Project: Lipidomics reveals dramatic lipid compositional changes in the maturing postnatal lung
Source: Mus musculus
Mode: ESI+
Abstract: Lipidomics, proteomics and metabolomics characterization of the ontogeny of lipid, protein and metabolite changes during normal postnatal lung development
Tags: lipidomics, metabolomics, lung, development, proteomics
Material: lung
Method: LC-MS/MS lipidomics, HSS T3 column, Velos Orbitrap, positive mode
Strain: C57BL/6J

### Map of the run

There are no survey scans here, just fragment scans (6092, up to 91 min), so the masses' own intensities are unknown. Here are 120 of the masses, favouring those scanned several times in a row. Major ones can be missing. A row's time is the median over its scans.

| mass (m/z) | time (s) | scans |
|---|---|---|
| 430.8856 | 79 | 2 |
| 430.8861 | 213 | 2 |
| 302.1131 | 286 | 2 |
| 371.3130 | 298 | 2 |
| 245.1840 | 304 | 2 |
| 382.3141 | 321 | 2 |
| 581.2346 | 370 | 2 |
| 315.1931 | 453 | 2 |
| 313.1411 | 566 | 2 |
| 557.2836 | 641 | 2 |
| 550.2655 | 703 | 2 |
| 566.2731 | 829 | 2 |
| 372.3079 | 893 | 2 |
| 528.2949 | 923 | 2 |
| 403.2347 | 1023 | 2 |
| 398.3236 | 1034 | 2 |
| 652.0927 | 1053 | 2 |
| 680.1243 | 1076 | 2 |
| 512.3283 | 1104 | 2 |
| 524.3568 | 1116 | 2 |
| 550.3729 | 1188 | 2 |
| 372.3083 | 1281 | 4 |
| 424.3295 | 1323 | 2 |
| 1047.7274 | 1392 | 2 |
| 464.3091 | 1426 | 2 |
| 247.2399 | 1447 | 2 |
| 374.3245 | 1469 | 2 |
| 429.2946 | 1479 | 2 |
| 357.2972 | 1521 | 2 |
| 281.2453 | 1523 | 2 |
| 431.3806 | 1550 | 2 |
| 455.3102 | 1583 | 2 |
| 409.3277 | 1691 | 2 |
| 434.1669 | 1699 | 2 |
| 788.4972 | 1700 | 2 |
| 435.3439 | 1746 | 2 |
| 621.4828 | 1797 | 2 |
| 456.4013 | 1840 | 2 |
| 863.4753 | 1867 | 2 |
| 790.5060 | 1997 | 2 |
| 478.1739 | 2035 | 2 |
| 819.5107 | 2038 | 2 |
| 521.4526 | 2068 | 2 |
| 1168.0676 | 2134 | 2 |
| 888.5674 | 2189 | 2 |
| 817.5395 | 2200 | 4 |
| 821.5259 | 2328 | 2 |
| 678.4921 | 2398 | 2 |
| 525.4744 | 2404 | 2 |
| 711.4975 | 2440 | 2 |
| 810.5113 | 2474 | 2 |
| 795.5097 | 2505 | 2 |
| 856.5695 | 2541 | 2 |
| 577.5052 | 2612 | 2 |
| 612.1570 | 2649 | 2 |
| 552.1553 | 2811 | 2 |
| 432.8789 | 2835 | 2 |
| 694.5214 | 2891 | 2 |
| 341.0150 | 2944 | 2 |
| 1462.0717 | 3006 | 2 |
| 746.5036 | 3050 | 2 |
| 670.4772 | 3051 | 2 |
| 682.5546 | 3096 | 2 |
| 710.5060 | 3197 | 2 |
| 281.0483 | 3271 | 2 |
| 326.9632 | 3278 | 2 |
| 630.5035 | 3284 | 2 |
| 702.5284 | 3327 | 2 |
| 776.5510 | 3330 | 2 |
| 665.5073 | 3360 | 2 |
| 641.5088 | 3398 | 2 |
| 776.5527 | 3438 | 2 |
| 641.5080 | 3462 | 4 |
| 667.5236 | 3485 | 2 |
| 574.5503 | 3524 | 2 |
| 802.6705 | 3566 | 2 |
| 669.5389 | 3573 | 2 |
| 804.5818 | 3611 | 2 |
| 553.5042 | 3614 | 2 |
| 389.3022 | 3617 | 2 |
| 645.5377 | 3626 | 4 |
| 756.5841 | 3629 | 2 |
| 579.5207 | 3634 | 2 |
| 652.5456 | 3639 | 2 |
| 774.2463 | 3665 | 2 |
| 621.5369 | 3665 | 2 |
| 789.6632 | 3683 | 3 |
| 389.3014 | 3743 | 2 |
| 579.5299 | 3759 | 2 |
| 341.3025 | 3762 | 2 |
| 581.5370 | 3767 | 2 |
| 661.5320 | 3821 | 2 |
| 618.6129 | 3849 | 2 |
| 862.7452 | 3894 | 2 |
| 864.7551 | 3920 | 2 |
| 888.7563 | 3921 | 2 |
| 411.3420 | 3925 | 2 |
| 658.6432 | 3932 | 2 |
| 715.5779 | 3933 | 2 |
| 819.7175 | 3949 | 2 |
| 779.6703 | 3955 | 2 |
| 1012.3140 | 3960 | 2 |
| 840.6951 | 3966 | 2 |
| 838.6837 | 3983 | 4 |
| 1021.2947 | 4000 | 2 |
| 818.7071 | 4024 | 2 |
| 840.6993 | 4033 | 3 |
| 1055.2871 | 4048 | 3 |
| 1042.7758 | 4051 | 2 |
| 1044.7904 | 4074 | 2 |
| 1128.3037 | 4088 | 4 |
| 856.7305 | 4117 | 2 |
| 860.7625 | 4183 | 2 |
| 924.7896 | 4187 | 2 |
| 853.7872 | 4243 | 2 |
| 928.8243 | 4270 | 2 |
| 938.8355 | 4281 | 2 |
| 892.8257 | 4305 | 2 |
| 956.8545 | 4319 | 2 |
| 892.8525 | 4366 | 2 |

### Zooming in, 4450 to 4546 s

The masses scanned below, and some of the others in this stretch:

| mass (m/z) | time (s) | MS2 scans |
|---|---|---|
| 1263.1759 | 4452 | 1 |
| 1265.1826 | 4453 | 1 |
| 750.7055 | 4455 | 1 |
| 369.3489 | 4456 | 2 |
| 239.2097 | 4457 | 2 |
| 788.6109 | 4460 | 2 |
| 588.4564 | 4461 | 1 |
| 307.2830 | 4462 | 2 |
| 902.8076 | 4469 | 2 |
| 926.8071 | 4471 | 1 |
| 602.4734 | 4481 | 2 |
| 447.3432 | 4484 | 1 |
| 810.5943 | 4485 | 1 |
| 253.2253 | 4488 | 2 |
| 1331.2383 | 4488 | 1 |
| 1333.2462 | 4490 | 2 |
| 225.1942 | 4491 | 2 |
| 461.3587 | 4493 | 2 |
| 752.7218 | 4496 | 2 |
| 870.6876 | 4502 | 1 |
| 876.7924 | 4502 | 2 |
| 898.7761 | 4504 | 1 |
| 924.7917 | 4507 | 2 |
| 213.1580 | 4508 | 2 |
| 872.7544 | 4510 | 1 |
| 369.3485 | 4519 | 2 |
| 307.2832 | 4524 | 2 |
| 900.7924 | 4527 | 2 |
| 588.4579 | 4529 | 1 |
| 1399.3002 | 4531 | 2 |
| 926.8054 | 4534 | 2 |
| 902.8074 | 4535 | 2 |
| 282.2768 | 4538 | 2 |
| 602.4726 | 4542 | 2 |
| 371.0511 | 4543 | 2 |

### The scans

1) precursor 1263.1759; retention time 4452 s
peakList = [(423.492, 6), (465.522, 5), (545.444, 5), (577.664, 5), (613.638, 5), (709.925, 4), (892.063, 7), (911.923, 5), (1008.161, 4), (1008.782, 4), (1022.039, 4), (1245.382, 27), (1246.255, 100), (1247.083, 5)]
Tentative composition C90H152NO+. This ion alone may not settle the call. Some main peaks are unassigned, so the spectrum may be mixed.

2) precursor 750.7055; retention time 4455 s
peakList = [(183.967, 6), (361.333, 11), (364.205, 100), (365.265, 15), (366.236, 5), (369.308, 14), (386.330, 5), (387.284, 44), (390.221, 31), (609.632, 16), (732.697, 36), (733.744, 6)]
Tentative composition C51H92NO2+.

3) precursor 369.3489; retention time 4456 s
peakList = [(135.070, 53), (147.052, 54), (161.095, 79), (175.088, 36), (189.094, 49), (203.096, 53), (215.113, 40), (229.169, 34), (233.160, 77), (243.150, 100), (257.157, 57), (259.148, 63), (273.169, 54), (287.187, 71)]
Ion formula C27H45+; adduct and structure open. A better scan would help confirm this. Some main peaks are unassigned, so the spectrum may be mixed.

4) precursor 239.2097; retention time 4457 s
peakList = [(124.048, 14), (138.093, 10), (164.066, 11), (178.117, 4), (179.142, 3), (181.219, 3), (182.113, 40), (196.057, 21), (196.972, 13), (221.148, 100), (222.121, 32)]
Ion formula C14H27N2O+; adduct and structure open. A better scan would help confirm this. Some main peaks are unassigned, so the spectrum may be mixed.

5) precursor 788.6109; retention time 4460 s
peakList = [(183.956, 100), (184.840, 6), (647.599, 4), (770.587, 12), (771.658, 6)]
Tentative composition C44H87NO8P+.

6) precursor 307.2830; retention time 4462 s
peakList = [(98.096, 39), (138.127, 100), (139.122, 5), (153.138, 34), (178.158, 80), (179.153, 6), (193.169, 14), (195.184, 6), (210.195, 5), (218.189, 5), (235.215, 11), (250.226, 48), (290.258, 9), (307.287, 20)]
Likely formula C18H34N4 ([M+H]+, ion C18H35N4+). Estimated probability 0.99.
Chance of each structure for C18H34N4 [M+H]+:
- CC1(C)CC(=NN=C2CC(C)(C)NC(C)(C)C2)CC(C)(C)N1, p=0.22
- CCC1CC(=NN=C2CC(C)(C)NC(C)(C)C2)CC(C)(C)N1, p=0.09
- none of these, p=0.69
Assigned peaks:
- m/z 98.096 C6H12N+
- m/z 138.127 C9H16N+
- m/z 139.122 C8H15N2+
- m/z 153.138 C9H17N2+
- m/z 178.158 C12H20N+
- m/z 179.153 C11H19N2+
- m/z 193.169 C12H21N2+
- m/z 195.184 C12H23N2+
- m/z 210.195 C12H24N3+ loss of C6H11N
- m/z 218.189 C15H24N+ loss of C3H11N3
- m/z 235.215 C15H27N2+ loss of C3H8N2
- m/z 250.226 C15H28N3+ loss of C3H7N
- m/z 290.258 C18H32N3+ loss of NH3
- m/z 307.287 C18H35N4+ precursor

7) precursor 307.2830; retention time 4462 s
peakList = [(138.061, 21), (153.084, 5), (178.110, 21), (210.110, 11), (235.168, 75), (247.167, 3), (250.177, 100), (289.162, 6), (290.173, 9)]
Ion formula C18H35N4+; adduct and structure open. A better scan would help confirm this. Some main peaks are unassigned, so the spectrum may be mixed.

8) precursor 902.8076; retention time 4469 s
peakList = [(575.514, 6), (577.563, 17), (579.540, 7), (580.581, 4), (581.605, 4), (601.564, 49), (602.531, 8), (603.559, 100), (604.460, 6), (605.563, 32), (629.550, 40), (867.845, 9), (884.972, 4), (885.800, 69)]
Tentative composition C57H108NO6+. A better scan would help confirm this.

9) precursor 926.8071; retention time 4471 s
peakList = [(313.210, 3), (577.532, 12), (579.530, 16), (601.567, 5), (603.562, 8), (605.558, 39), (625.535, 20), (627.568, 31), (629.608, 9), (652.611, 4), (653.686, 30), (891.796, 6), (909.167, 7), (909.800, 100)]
Tentative composition C59H108NO6+.

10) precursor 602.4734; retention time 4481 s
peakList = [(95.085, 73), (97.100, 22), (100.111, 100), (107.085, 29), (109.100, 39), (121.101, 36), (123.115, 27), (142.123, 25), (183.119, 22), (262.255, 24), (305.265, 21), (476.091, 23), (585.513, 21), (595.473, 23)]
Tentative composition C37H64NO5+. Estimated probability 0.85.
Assigned peaks:
- m/z 95.085 C7H11+
- m/z 97.100 C7H13+
- m/z 100.111 C6H14N+
- m/z 107.085 C8H11+
- m/z 109.100 C8H13+
- m/z 121.101 C9H13+
- m/z 142.123 C8H16NO+

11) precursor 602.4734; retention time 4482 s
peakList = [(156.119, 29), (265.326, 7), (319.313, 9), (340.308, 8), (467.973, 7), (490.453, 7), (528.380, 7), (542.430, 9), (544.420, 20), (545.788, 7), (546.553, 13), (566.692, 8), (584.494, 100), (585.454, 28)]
Tentative composition C37H64NO5+. A better scan would help confirm this.

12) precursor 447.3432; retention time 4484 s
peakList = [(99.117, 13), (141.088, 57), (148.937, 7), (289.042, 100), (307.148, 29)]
Likely formula C28H46O4 ([M+H]+, ion C28H47O4+). Some main peaks are unassigned, so the spectrum may be mixed.

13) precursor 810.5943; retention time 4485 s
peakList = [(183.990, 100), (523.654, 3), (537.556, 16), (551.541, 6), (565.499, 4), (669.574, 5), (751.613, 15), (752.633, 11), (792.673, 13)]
Tentative composition C46H85NO8P+. Some main peaks are unassigned, so the spectrum may be mixed.

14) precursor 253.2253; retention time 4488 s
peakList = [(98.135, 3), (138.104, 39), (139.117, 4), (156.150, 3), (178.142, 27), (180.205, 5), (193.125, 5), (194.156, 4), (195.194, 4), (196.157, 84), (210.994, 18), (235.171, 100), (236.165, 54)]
Ion formula C15H29N2O+; adduct and structure open. A better scan would help confirm this. Some main peaks are unassigned, so the spectrum may be mixed.

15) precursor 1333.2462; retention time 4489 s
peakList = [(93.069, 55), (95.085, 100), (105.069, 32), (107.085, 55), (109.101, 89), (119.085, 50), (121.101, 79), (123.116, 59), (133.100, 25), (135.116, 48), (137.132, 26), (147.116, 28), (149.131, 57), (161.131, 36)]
By mass alone: 161.131 C12H17+, 149.131 C11H17+, 147.116 C11H15+, 137.132 C10H17+, 135.116 C10H15+, 133.100 C10H13+, 123.116 C9H15+, 121.101 C9H13+, 119.085 C9H11+, 109.101 C8H13+, 107.085 C8H11+, 105.069 C8H9+, 95.085 C7H11+, 93.069 C7H9+. Formula: undetermined. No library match.

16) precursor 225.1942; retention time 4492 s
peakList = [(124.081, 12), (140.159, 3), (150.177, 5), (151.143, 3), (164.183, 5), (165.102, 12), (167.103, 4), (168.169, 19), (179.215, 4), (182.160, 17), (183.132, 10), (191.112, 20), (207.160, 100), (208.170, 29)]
Likely formula C13H24N2O ([M+H]+, ion C13H25N2O+).

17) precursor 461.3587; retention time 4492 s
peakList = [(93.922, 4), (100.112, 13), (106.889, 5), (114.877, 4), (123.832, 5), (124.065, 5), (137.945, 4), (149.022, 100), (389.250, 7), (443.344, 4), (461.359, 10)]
Tentative composition C29H49O4+. A better scan would help confirm this. Estimated probability 0.70.
Chance of each structure for C29H48O4 [M+H]+:
- 1-O-decyl 2-O-undecyl benzene-1,2-dicarboxylate, CCCCCCCCCCCOC(=O)c1ccccc1C(=O)OCCCCCCCCCC, p=0.10
- 1-O-decyl 2-O-(9-methyldecyl) benzene-1,2-dicarboxylate, CCCCCCCCCCOC(=O)c1ccccc1C(=O)OCCCCCCCCC(C)C, p=0.04
- 2-O-heptan-2-yl 1-O-tetradecyl benzene-1,2-dicarboxylate, CCCCCCCCCCCCCCOC(=O)c1ccccc1C(=O)OC(C)CCCCC, p=0.04
- 1-O-hexadecyl 2-O-(3-methylbutyl) benzene-1,2-dicarboxylate, CCCCCCCCCCCCCCCCOC(=O)c1ccccc1C(=O)OCCC(C)C, p=0.03
- none of these, p=0.79
Assigned peaks:
- m/z 149.022 C8H5O3+
- m/z 461.359 C29H49O4+ precursor

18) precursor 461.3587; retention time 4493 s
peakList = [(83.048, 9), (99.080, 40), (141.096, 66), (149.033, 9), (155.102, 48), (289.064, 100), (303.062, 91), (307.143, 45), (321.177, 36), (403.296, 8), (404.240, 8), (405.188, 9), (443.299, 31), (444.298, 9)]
Tentative composition C29H49O4+. Some main peaks are unassigned, so the spectrum may be mixed.

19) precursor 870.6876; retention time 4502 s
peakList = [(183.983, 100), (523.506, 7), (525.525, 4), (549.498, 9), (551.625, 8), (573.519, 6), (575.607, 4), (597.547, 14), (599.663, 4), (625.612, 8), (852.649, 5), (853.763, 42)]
Tentative composition C50H97NO8P+. Some main peaks are unassigned, so the spectrum may be mixed.

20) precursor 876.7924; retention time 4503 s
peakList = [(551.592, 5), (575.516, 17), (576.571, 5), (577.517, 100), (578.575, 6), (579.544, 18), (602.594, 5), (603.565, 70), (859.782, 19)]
Ion formula C55H106NO6+; adduct and structure open. A better scan would help confirm this.

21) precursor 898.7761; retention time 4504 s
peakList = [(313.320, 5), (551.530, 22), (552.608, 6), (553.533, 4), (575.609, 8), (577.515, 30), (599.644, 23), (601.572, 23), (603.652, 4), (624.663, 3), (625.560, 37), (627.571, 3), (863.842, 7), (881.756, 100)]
Ion formula C55H105NNaO6+; adduct and structure open. This ion alone may not settle the call.

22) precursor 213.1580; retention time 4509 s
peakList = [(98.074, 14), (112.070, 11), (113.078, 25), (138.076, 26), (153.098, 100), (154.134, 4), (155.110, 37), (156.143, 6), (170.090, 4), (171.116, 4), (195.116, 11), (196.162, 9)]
Ion formula C11H21N2O2+; adduct and structure open. A better scan would help confirm this. Some main peaks are unassigned, so the spectrum may be mixed.

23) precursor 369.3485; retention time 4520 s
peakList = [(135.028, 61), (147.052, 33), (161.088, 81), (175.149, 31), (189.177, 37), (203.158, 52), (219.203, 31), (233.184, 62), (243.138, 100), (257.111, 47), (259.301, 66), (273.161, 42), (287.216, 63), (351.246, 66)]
Ion formula C27H45+; adduct and structure open. A better scan would help confirm this. Some main peaks are unassigned, so the spectrum may be mixed.

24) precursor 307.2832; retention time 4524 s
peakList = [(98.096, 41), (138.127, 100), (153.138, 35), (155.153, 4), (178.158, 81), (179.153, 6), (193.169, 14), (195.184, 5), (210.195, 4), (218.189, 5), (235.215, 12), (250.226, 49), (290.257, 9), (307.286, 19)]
Likely formula C18H34N4 ([M+H]+, ion C18H35N4+). Estimated probability 0.99.
Chance of each structure for C18H34N4 [M+H]+:
- CC1(C)CC(=NN=C2CC(C)(C)NC(C)(C)C2)CC(C)(C)N1, p=0.22
- CCC1CC(=NN=C2CC(C)(C)NC(C)(C)C2)CC(C)(C)N1, p=0.09
- none of these, p=0.69
Assigned peaks:
- m/z 98.096 C6H12N+
- m/z 138.127 C9H16N+
- m/z 153.138 C9H17N2+
- m/z 155.153 C9H19N2+
- m/z 178.158 C12H20N+
- m/z 179.153 C11H19N2+
- m/z 193.169 C12H21N2+
- m/z 195.184 C12H23N2+
- m/z 210.195 C12H24N3+ loss of C6H11N
- m/z 218.189 C15H24N+ loss of C3H11N3
- m/z 235.215 C15H27N2+ loss of C3H8N2
- m/z 250.226 C15H28N3+ loss of C3H7N
- m/z 290.257 C18H32N3+ loss of NH3
- m/z 307.286 C18H35N4+ precursor

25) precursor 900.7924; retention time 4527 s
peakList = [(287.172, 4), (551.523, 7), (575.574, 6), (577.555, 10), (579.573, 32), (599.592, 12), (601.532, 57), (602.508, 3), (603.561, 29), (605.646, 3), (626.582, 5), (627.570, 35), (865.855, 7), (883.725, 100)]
Tentative composition C57H106NO6+.

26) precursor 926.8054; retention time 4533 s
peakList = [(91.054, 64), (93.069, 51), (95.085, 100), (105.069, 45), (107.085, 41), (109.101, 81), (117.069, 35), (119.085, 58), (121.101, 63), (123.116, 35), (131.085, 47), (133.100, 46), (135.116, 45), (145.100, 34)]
Tentative composition C59H108NO6+.
Assigned peaks:
- m/z 91.054 C7H7+
- m/z 93.069 C7H9+
- m/z 95.085 C7H11+
- m/z 105.069 C8H9+
- m/z 107.085 C8H11+
- m/z 109.101 C8H13+
- m/z 117.069 C9H9+
- m/z 119.085 C9H11+
- m/z 121.101 C9H13+
- m/z 123.116 C9H15+
- m/z 131.085 C10H11+
- m/z 133.100 C10H13+
- m/z 135.116 C10H15+
- m/z 145.100 C11H13+

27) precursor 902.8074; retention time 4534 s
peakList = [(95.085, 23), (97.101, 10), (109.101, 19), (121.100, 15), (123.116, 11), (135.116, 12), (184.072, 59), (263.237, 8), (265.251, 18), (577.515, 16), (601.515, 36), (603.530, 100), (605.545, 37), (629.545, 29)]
triacylglycerol; TG 54:3; C57H104O6; [M+NH4]+. Sum composition; the individual chains are not resolved.
Assigned peaks:
- m/z 95.085 C7H11+
- m/z 97.101 C7H13+
- m/z 109.101 C8H13+
- m/z 121.100 C9H13+
- m/z 123.116 C9H15+
- m/z 135.116 C10H15+
- m/z 263.237 C18H31O+
- m/z 265.251 C18H33O+
- m/z 577.515 C37H69O4+
- m/z 601.515 C39H69O4+
- m/z 603.530 C39H71O4+
- m/z 605.545 C39H73O4+
- m/z 629.545 C41H73O4+

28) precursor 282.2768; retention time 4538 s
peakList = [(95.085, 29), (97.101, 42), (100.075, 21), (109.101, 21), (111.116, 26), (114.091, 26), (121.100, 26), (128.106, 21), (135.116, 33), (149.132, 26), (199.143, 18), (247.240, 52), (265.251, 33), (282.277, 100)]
C18H35NO, [M+H]+: FA 18:1 amide or an isomer (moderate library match). Double-bond position and branching are not determined.
Assigned peaks:
- m/z 95.085 C7H11+
- m/z 97.101 C7H13+
- m/z 100.075 C5H10NO+
- m/z 109.101 C8H13+
- m/z 111.116 C8H15+
- m/z 114.091 C6H12NO+
- m/z 121.100 C9H13+
- m/z 128.106 C7H14NO+
- m/z 135.116 C10H15+
- m/z 149.132 C11H17+
- m/z 247.240 C18H31+ loss of H2O + NH3
- m/z 265.251 C18H33O+ loss of NH3
- m/z 282.277 C18H36NO+ precursor

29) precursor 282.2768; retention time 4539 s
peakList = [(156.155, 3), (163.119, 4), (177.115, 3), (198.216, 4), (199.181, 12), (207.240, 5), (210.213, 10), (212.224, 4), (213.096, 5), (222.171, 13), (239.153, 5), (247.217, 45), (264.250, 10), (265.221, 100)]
Tentative composition C18H36NO+. Some main peaks are unassigned, so the spectrum may be mixed.

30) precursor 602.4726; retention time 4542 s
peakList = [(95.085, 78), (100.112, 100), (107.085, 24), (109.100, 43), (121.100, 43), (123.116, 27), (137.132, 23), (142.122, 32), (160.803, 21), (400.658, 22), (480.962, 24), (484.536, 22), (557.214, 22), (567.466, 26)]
Tentative composition C37H64NO5+. Estimated probability 0.74.
Chance of each structure for C37H63NO5 [M+H]+:
- COC1CC23COCC(C)(C1OCC(C)(N)C(C)C)C2CCC1C3=CCC2(C)C(C(=O)O)C(C)(C(C)C(C)C)CCC12C, p=0.13
- CCC(N)(CC)COC1C(OC)CC23COCC1(C)C2CCC1C3=CCC2(C)C(C(=O)O)C(C)(C(C)C(C)C)CCC12C, p=0.04
- COC1CC23COCC(C)(C1OCC(N)C(C)(C)C)C2CCC1C3=CCC2(C)C(C(=O)O)C(C)(C(C)C(C)C)CCC12C, p=0.03
- none of these, p=0.80
Assigned peaks:
- m/z 95.085 C7H11+
- m/z 100.112 C6H14N+
- m/z 107.085 C8H11+
- m/z 109.100 C8H13+
- m/z 121.100 C9H13+
- m/z 123.116 C9H15+
- m/z 137.132 C10H17+
- m/z 142.122 C8H16NO+

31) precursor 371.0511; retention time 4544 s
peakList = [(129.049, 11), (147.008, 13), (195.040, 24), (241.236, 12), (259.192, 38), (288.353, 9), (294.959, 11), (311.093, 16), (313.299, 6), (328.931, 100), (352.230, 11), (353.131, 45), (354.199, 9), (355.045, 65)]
Reads as metal adduct ion. A better scan would help confirm this. Estimated probability 0.76.

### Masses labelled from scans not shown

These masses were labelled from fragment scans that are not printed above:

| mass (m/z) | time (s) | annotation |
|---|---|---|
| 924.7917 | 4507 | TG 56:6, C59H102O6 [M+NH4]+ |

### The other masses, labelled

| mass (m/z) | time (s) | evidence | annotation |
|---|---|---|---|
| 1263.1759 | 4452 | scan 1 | tentatively C90H152NO+ (the spectrum may be mixed) |
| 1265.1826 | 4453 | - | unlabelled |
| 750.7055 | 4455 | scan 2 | tentatively C51H92NO2+ |
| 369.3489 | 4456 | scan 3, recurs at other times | probably C27H45+ (the spectrum may be mixed) (perhaps background, or a peak's tail) |
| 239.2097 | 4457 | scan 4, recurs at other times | probably C14H27N2O+ (the spectrum may be mixed) (perhaps background, or a peak's tail) |
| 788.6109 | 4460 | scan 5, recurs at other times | tentatively C44H87NO8P+ (perhaps background, or a peak's tail) |
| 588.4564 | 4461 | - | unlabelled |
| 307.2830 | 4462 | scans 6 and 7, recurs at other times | probably C18H34N4 [M+H]+ (perhaps background, or a peak's tail) |
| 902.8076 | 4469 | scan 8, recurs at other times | tentatively C57H108NO6+ (perhaps background, or a peak's tail) |
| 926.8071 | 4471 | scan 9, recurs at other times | tentatively C59H108NO6+ (perhaps background, or a peak's tail) |
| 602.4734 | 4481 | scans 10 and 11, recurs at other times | tentatively C37H64NO5+ (perhaps background, or a peak's tail) |
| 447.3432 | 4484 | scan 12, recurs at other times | probably C28H46O4 [M+H]+ (the spectrum may be mixed) (perhaps background, or a peak's tail) |
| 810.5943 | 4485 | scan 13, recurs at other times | tentatively C46H85NO8P+ (the spectrum may be mixed) (perhaps background, or a peak's tail) |
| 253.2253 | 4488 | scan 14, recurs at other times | probably C15H29N2O+ (the spectrum may be mixed) (perhaps background, or a peak's tail) |
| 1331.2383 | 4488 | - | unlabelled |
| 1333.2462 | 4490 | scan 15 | unlabelled |
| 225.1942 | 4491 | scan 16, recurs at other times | probably C13H24N2O [M+H]+ (perhaps background, or a peak's tail) |
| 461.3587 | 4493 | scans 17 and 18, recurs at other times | tentatively C29H49O4+ (perhaps background, or a peak's tail) |
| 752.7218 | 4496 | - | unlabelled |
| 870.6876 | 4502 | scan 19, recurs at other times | tentatively C50H97NO8P+ (the spectrum may be mixed) (perhaps background, or a peak's tail) |
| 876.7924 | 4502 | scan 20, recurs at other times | probably C55H106NO6+ (perhaps background, or a peak's tail) |
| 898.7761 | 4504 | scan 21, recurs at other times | probably C55H105NNaO6+ (perhaps background, or a peak's tail) |
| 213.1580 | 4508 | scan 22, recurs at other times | probably C11H21N2O2+ (the spectrum may be mixed) (perhaps background, or a peak's tail) |
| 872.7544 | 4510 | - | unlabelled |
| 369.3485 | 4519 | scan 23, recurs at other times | probably C27H45+ (the spectrum may be mixed) (perhaps background, or a peak's tail) |
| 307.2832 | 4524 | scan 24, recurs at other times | probably C18H34N4 [M+H]+ (perhaps background, or a peak's tail) |
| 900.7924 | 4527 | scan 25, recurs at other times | tentatively C57H106NO6+ (perhaps background, or a peak's tail) |
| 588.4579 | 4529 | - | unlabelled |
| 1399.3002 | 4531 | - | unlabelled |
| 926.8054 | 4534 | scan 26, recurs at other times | tentatively C59H108NO6+ (perhaps background, or a peak's tail) |
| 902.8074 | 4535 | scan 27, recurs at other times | TG 54:3, C57H104O6 [M+NH4]+ (perhaps background, or a peak's tail) |
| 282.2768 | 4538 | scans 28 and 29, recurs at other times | tentatively FA 18:1 amide or an isomer, C18H35NO [M+H]+, usually a lab contaminant (perhaps background, or a peak's tail) |
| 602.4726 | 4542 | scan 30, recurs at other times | tentatively C37H64NO5+ (perhaps background, or a peak's tail) |
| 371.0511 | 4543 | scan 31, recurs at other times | probably a metal adduct ion (perhaps background, or a peak's tail) |